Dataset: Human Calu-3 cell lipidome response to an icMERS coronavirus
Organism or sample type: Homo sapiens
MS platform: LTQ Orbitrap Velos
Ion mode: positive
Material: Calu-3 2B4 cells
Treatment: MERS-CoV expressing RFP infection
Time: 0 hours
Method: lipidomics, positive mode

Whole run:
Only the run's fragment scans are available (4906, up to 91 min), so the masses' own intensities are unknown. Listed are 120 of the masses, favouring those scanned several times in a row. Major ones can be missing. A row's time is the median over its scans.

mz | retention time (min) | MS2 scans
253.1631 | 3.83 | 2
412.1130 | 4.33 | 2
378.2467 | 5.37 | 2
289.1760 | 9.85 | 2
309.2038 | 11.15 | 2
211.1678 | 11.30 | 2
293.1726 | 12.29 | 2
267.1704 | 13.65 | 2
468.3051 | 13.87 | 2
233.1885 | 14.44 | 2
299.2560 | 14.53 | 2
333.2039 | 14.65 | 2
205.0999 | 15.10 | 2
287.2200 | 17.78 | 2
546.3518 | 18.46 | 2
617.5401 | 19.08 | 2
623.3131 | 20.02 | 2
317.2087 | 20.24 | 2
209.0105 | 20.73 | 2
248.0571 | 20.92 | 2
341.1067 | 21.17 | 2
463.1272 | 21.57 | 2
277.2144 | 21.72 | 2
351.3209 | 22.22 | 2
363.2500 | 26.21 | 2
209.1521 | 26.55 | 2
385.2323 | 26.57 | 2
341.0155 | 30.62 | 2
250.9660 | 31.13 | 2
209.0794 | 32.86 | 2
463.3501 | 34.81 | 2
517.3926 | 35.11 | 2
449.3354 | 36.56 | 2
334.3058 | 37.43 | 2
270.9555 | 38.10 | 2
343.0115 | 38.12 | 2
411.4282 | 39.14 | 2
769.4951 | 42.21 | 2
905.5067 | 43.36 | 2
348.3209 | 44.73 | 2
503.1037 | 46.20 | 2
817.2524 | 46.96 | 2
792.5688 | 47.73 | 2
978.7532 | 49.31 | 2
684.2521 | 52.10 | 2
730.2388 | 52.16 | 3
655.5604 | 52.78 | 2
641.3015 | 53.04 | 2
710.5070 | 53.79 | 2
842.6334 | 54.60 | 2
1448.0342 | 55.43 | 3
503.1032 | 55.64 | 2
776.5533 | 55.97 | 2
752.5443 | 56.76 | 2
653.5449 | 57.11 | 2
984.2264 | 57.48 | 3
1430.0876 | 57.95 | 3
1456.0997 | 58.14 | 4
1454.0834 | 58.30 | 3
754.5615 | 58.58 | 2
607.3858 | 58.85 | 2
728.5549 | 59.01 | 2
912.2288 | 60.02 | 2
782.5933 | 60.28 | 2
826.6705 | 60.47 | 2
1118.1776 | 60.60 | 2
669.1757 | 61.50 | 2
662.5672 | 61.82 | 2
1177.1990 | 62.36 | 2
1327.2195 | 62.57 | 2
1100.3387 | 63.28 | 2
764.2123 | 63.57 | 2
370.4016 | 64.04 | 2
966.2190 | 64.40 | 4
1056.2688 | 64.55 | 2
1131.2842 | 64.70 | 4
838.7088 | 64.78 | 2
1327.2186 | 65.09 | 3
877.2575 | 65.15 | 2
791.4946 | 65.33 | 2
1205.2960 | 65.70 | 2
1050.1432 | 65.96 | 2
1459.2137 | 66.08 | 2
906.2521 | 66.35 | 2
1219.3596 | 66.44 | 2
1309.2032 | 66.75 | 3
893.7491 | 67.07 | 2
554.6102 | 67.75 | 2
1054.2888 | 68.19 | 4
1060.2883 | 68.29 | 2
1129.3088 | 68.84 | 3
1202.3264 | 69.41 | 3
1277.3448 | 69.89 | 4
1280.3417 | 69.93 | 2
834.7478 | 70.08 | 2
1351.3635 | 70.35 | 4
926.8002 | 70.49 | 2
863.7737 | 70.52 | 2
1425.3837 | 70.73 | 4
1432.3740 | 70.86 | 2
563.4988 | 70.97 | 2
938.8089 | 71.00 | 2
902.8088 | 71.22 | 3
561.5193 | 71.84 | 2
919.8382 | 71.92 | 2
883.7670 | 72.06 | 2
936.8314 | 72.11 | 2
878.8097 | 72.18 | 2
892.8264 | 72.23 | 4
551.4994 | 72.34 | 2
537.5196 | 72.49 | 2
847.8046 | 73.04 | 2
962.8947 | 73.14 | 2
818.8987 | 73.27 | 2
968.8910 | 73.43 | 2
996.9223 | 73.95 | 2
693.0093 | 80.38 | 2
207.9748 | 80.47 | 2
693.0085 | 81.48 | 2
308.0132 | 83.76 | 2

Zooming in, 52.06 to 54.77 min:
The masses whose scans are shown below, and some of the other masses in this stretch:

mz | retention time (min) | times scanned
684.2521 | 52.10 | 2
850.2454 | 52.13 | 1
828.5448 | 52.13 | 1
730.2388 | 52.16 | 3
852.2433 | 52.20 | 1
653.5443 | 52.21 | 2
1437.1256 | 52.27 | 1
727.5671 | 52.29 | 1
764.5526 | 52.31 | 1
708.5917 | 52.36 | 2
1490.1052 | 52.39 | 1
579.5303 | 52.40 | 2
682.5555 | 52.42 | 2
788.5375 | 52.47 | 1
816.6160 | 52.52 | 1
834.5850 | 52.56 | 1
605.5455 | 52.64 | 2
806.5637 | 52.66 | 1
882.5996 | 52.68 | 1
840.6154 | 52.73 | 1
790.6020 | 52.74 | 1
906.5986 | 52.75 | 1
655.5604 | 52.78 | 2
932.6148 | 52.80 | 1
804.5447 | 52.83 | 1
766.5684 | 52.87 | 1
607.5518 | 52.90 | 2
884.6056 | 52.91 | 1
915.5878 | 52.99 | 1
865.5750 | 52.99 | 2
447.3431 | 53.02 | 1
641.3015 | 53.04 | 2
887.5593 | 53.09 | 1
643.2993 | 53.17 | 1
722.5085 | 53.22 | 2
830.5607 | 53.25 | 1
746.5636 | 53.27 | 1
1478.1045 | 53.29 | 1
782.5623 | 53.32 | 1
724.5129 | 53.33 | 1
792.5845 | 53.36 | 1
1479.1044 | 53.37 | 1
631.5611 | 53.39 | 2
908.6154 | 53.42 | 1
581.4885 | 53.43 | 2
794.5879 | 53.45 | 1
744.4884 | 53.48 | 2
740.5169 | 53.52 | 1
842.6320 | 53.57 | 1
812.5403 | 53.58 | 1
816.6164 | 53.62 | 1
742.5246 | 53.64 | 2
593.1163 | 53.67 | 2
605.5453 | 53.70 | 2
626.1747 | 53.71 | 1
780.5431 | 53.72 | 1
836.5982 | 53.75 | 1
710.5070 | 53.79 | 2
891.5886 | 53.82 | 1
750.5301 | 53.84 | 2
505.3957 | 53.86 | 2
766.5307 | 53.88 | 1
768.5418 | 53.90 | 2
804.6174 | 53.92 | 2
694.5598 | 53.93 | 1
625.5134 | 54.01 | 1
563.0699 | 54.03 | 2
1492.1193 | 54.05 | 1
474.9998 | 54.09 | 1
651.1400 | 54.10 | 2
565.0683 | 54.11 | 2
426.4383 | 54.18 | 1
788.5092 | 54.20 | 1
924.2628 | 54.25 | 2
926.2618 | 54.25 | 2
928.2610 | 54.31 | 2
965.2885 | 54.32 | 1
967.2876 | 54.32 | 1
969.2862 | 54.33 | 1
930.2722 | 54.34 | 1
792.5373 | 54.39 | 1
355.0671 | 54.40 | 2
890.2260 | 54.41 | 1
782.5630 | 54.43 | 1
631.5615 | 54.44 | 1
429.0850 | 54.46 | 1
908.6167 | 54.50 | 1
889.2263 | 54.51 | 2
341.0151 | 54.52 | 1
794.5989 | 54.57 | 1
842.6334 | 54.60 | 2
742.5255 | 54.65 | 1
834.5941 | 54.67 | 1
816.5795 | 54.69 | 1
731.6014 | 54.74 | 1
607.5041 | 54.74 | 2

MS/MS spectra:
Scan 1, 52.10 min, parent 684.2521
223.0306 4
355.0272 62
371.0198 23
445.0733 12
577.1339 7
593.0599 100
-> Likely siloxane background ion. A better scan would help confirm this.

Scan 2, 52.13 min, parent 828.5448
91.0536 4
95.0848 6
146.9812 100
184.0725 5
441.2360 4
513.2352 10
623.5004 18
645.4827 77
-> [M+Na]+ of PC 38:6, C46H80NO8P.
Annotated peaks: 513.2352 C27H39NaO6P+; 441.2360 C21H39NaO6P+; 146.9812 C2H5NaO4P+; 95.0848 C7H11+; 91.0536 C7H7+

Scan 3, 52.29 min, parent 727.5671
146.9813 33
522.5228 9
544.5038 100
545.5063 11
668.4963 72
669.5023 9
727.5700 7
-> Likely formula C39H81N2O6P ([M+Na]+, ion C39H81N2NaO6P+). Likely class: Sphingolipids.
Annotated peaks: 727.5700 precursor; 668.4963 C36H72NNaO6P+ (loss of C3H9N); 544.5038 C34H67NNaO2+; 522.5228 C34H68NO2+; 146.9813 C2H5NaO4P+

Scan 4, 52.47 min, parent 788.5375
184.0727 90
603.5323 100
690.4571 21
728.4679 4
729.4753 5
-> Likely formula C42H78NO10P ([M+H]+, ion C42H79NO10P+).
Annotated peaks: 690.4571 C40H67O7P+•; 603.5323 C39H71O4+; 184.0727 C5H15NO4P+

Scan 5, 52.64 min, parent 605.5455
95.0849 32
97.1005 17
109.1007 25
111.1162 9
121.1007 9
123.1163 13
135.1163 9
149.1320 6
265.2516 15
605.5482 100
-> Likely formula C39H74O5 ([M+H-H2O]+, ion C39H73O4+). Likely class: Glycerolipids.
Annotated peaks: 605.5482 precursor; 265.2516 C18H33O+; 149.1320 C11H17+; 135.1163 C10H15+; 123.1163 C9H15+; 121.1007 C9H13+; 111.1162 C8H15+; 109.1007 C8H13+; 97.1005 C7H13+; 95.0849 C7H11+

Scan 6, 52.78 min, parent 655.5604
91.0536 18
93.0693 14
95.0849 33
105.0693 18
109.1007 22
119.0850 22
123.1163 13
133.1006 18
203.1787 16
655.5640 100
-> Likely formula C43H76O5 ([M+H-H2O]+, ion C43H75O4+). Likely class: Glycerolipids.
Annotated peaks: 655.5640 precursor; 203.1787 C15H23+; 133.1006 C10H13+; 123.1163 C9H15+; 119.0850 C9H11+; 109.1007 C8H13+; 105.0693 C8H9+; 95.0849 C7H11+; 93.0693 C7H9+; 91.0536 C7H7+

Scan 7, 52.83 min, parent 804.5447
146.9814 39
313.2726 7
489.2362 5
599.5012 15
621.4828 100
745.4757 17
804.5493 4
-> Likely formula C44H80NO8P ([M+Na]+, ion C44H80NNaO8P+). Likely class: Glycerophospholipids.
Annotated peaks: 804.5493 precursor; 745.4757 C41H71NaO8P+ (loss of C3H9N); 489.2362 C25H39NaO6P+; 313.2726 C19H37O3+; 146.9814 C2H5NaO4P+

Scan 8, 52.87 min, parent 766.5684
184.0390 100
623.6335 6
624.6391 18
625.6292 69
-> Tentative composition C44H81NO7P+. Likely class: Glycerophospholipids.
Annotated peaks: 184.0390 C11H6NO2+

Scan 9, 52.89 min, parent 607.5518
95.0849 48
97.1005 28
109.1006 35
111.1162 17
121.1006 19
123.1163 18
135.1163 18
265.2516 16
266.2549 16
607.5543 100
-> Small ions: 135.1163 C10H15+, 123.1163 C9H15+, 121.1006 C9H13+, 111.1162 C8H15+, 109.1006 C8H13+, 97.1005 C7H13+, 95.0849 C7H11+. Ranked ion formulas (unconfirmed): C41H71N2O+, score 0.18. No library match.

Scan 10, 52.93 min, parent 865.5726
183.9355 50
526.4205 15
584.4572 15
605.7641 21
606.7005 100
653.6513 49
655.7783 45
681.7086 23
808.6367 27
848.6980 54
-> Tentative composition C45H86O13P+. Another ion of the same compound would help confirm this. Much of the strong signal is not assigned to this ion.

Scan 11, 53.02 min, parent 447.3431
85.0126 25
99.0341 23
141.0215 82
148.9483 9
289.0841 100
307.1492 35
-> Tentative composition C28H47O4+. A better scan would help confirm this. Much of the strong signal is not assigned to this ion.

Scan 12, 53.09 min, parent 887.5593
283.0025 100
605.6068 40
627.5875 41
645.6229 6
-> Tentative composition C45H85NaO13P+. A better scan would help confirm this.

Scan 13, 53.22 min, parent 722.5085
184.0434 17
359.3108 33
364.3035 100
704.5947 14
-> Ion formula C41H73NO7P+; adduct and structure open. A better scan would help confirm this.

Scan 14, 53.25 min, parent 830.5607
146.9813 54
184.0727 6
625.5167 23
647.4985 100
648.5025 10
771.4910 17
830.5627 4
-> Likely formula C46H82NO8P ([M+Na]+, ion C46H82NNaO8P+). Likely class: Glycerophospholipids.
Annotated peaks: 830.5627 precursor; 771.4910 C43H73NaO8P+ (loss of C3H9N); 146.9813 C2H5NaO4P+

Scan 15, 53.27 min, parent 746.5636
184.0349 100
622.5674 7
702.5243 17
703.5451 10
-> Tentative composition C41H81NO8P+. A better scan would help confirm this.

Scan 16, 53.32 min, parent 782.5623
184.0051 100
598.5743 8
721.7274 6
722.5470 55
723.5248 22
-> Tentative composition C44H81NO8P+. Much of the strong signal is not assigned to this ion.

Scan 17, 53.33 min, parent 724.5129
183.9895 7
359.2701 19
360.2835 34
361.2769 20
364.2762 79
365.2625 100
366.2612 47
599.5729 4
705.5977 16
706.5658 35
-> Tentative composition C41H73NO7P+. What was isolated is the M+2 isotope of that ion.

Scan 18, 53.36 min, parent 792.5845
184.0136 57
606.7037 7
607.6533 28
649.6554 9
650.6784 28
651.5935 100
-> Tentative composition C46H83NO7P+. A better scan would help confirm this.

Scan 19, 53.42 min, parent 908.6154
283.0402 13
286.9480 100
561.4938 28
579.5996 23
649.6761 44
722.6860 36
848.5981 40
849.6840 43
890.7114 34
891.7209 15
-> Tentative composition C47H91NO13P+. A better scan would help confirm this.

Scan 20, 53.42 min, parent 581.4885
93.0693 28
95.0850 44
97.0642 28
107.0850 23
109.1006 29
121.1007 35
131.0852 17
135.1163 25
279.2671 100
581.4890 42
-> Tentative composition C39H65O3+.
Annotated peaks: 581.4890 precursor; 279.2671 C19H35O+; 135.1163 C10H15+; 131.0852 C10H11+; 121.1007 C9H13+; 109.1006 C8H13+; 107.0850 C8H11+; 97.0642 C6H9O+; 95.0850 C7H11+; 93.0693 C7H9+

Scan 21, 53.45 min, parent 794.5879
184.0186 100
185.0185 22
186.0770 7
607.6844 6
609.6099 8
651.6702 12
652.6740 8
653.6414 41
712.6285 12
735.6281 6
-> Tentative composition C42H85NO10P+. A better scan would help confirm this. Much of the strong signal is not assigned to this ion.

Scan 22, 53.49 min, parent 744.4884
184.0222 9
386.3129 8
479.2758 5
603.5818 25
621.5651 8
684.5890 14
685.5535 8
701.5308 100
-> Ion formula C41H72NNaO7P+; adduct and structure open. A better scan would help confirm this. Much of the strong signal is not assigned to this ion.

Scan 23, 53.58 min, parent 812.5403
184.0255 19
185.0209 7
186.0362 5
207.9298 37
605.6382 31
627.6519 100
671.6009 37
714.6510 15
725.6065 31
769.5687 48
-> Tentative composition C44H79NO10P+. A better scan would help confirm this. Much of the strong signal is not assigned to this ion.

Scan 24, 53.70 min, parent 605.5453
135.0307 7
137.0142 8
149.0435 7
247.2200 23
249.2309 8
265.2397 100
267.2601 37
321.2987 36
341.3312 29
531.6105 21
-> Tentative composition C39H73O4+. A better scan would help confirm this.

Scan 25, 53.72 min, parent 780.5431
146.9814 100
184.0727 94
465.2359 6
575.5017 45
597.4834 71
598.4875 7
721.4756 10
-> Tentative composition C42H80NNaO8P+. Likely class: Glycerophospholipids.
Annotated peaks: 721.4756 C39H71NaO8P+ (loss of C3H9N); 575.5017 C37H67O4+; 465.2359 C23H39NaO6P+; 146.9814 C2H5NaO4P+

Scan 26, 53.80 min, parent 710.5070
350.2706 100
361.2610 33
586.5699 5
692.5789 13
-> Ion formula C40H73NO7P+; adduct and structure open. Likely class: Glycerophospholipids. A better scan would help confirm this.
Annotated peaks: 361.2610 C22H35NO3+•

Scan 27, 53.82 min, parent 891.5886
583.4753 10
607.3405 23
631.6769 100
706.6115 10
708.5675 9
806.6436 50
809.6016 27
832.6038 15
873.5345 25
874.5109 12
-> Tentative composition C47H88O13P+. Another ion of the same compound would help confirm this.

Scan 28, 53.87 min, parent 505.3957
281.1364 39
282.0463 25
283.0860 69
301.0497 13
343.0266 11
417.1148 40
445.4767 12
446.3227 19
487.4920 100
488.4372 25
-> Tentative composition C30H53N2O4+. A better scan would help confirm this. Much of the strong signal is not assigned to this ion.

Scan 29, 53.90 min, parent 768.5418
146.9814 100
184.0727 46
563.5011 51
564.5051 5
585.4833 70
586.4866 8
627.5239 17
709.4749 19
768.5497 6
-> Tentative composition C41H80NNaO8P+.
Annotated peaks: 768.5497 precursor; 709.4749 C38H71NaO8P+ (loss of C3H9N); 146.9814 C2H5NaO4P+

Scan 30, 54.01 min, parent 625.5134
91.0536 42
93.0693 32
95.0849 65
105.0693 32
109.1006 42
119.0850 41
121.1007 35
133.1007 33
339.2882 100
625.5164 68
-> Likely formula C41H70O5 ([M+H-H2O]+, ion C41H69O4+).
Annotated peaks: 625.5164 precursor; 339.2882 C21H39O3+; 133.1007 C10H13+; 121.1007 C9H13+; 119.0850 C9H11+; 109.1006 C8H13+; 105.0693 C8H9+; 95.0849 C7H11+; 93.0693 C7H9+; 91.0536 C7H7+

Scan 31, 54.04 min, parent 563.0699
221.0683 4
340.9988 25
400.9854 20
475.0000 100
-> Likely siloxane background ion. A better scan would help confirm this.

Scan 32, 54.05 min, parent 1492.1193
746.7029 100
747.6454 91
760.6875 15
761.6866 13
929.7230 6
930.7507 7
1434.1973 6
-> Tentative composition C82H161N2O16P2+. Another ion of the same compound would help confirm this. Much of the strong signal is not assigned to this ion.

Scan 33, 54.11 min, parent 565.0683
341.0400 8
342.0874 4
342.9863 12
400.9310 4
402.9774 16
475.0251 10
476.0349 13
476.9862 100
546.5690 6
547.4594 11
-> Likely siloxane background ion. A better scan would help confirm this.

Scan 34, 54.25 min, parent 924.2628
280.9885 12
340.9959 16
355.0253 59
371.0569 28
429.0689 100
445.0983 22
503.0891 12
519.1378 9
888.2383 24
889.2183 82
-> Likely siloxane background ion. A better scan would help confirm this.

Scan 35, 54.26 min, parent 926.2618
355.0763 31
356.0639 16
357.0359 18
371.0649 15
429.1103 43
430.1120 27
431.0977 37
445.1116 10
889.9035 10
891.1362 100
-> Likely siloxane background ion. A better scan would help confirm this.

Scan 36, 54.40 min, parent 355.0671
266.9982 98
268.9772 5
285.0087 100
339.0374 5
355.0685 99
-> Likely siloxane background ion.

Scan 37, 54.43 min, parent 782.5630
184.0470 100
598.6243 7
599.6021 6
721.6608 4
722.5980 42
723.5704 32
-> Tentative composition C44H81NO8P+. A better scan would help confirm this. Much of the strong signal is not assigned to this ion.

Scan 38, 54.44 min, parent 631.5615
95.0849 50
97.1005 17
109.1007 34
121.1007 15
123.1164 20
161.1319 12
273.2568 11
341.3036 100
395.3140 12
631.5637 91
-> Likely formula C41H76O5 ([M+H-H2O]+, ion C41H75O4+). Likely class: Glycerolipids.
Annotated peaks: 631.5637 precursor; 395.3140 C24H43O4+; 341.3036 C21H41O3+; 273.2568 C20H33+; 161.1319 C12H17+; 123.1164 C9H15+; 121.1007 C9H13+; 109.1007 C8H13+; 97.1005 C7H13+; 95.0849 C7H11+

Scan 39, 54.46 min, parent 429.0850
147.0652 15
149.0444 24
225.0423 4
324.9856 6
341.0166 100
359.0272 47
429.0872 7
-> Likely siloxane background ion.

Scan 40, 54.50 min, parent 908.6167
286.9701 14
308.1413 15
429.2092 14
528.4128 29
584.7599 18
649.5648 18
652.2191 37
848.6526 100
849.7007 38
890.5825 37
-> Tentative composition C47H91NO13P+. A better scan would help confirm this.

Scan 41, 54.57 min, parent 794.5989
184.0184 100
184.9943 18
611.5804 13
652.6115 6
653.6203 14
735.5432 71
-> Ion formula C46H85NO7P+; adduct and structure open. A better scan would help confirm this. Much of the strong signal is not assigned to this ion.

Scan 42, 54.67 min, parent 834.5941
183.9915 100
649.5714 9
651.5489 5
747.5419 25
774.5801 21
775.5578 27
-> Tentative composition C48H85NO8P+. A better scan would help confirm this.
Annotated peaks: 775.5578 C46H80O7P+ (loss of C2H5NO); 651.5489 C47H71O+; 183.9915 C7H5O4P+•

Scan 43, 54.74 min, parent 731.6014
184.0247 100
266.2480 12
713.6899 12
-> Ion formula C41H84N2O6P+; adduct and structure open. A better scan would help confirm this.

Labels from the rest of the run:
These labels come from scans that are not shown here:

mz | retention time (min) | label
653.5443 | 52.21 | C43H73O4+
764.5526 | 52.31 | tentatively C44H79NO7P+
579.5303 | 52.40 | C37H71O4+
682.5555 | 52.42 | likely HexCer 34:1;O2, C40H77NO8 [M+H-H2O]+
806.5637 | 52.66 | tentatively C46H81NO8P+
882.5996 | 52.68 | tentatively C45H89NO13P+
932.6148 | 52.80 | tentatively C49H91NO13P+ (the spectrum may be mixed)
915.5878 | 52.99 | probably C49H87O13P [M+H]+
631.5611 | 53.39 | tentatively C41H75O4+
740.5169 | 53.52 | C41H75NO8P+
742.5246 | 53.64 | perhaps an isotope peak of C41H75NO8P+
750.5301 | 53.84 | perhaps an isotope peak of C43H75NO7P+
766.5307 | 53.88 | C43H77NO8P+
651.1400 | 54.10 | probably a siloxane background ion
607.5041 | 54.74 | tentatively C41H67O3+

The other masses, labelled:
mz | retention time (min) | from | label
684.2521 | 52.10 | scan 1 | probably a siloxane background ion
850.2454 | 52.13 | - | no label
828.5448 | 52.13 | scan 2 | PC 38:6, C46H80NO8P [M+Na]+
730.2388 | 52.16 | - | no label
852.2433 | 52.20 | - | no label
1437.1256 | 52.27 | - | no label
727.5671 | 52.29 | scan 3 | probably C39H81N2O6P [M+Na]+
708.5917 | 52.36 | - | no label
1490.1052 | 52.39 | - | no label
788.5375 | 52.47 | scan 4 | probably C42H78NO10P [M+H]+
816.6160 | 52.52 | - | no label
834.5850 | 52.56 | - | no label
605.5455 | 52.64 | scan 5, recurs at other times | probably C39H74O5 [M+H-H2O]+ (perhaps background, or a peak's tail)
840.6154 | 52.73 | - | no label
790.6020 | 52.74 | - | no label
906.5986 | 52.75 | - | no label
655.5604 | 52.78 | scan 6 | probably C43H76O5 [M+H-H2O]+
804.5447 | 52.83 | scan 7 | probably C44H80NO8P [M+Na]+
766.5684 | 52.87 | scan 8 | tentatively C44H81NO7P+
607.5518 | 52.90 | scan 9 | no label
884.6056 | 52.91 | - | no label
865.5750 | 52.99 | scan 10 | tentatively C45H86O13P+ (the spectrum may be mixed)
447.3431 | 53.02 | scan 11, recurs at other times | tentatively C28H47O4+ (the spectrum may be mixed) (perhaps background, or a peak's tail)
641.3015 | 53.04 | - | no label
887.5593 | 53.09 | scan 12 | tentatively C45H85NaO13P+
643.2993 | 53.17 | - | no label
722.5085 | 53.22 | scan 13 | probably C41H73NO7P+
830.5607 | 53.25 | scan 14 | probably C46H82NO8P [M+Na]+
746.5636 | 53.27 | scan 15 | tentatively C41H81NO8P+
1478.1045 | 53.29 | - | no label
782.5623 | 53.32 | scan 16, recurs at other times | tentatively C44H81NO8P+ (the spectrum may be mixed) (perhaps background, or a peak's tail)
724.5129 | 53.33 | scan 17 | perhaps an isotope peak of C41H73NO7P+
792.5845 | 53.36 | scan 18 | tentatively C46H83NO7P+
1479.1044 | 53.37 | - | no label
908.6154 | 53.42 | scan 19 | tentatively C47H91NO13P+
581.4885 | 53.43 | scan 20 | tentatively C39H65O3+
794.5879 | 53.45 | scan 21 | tentatively C42H85NO10P+ (the spectrum may be mixed)
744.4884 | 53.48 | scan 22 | probably C41H72NNaO7P+ (the spectrum may be mixed)
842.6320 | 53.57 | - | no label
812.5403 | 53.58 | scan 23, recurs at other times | tentatively C44H79NO10P+ (the spectrum may be mixed) (perhaps background, or a peak's tail)
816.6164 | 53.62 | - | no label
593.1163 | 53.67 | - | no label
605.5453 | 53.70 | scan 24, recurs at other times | tentatively C39H73O4+ (perhaps background, or a peak's tail)
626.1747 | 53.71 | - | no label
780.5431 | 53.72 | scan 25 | tentatively C42H80NNaO8P+
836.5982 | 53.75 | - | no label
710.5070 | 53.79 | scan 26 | probably C40H73NO7P+
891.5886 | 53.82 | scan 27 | tentatively C47H88O13P+
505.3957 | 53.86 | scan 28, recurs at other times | tentatively C30H53N2O4+ (the spectrum may be mixed) (perhaps background, or a peak's tail)
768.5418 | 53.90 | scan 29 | tentatively C41H80NNaO8P+
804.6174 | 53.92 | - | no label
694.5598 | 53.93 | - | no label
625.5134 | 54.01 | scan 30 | probably C41H70O5 [M+H-H2O]+
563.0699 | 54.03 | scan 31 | probably a siloxane background ion
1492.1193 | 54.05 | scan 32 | tentatively C82H161N2O16P2+ (the spectrum may be mixed)
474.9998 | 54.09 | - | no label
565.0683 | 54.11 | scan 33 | probably a siloxane background ion
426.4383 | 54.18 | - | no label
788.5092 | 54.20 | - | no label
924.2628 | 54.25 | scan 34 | probably a siloxane background ion
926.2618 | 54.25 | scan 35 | probably a siloxane background ion
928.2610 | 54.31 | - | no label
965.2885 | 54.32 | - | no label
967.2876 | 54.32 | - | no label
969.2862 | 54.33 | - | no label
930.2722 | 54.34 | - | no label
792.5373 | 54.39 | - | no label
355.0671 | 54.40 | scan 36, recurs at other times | probably a siloxane background ion (perhaps background, or a peak's tail)
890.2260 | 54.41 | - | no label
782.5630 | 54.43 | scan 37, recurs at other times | tentatively C44H81NO8P+ (the spectrum may be mixed) (perhaps background, or a peak's tail)
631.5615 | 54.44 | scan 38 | probably C41H76O5 [M+H-H2O]+
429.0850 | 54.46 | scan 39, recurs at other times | probably a siloxane background ion (perhaps background, or a peak's tail)
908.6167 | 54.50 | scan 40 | tentatively C47H91NO13P+
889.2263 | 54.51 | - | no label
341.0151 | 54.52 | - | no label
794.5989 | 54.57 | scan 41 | probably C46H85NO7P+ (the spectrum may be mixed)
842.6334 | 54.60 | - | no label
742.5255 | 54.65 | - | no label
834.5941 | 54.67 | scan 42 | tentatively C48H85NO8P+
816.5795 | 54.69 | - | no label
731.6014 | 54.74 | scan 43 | probably C41H84N2O6P+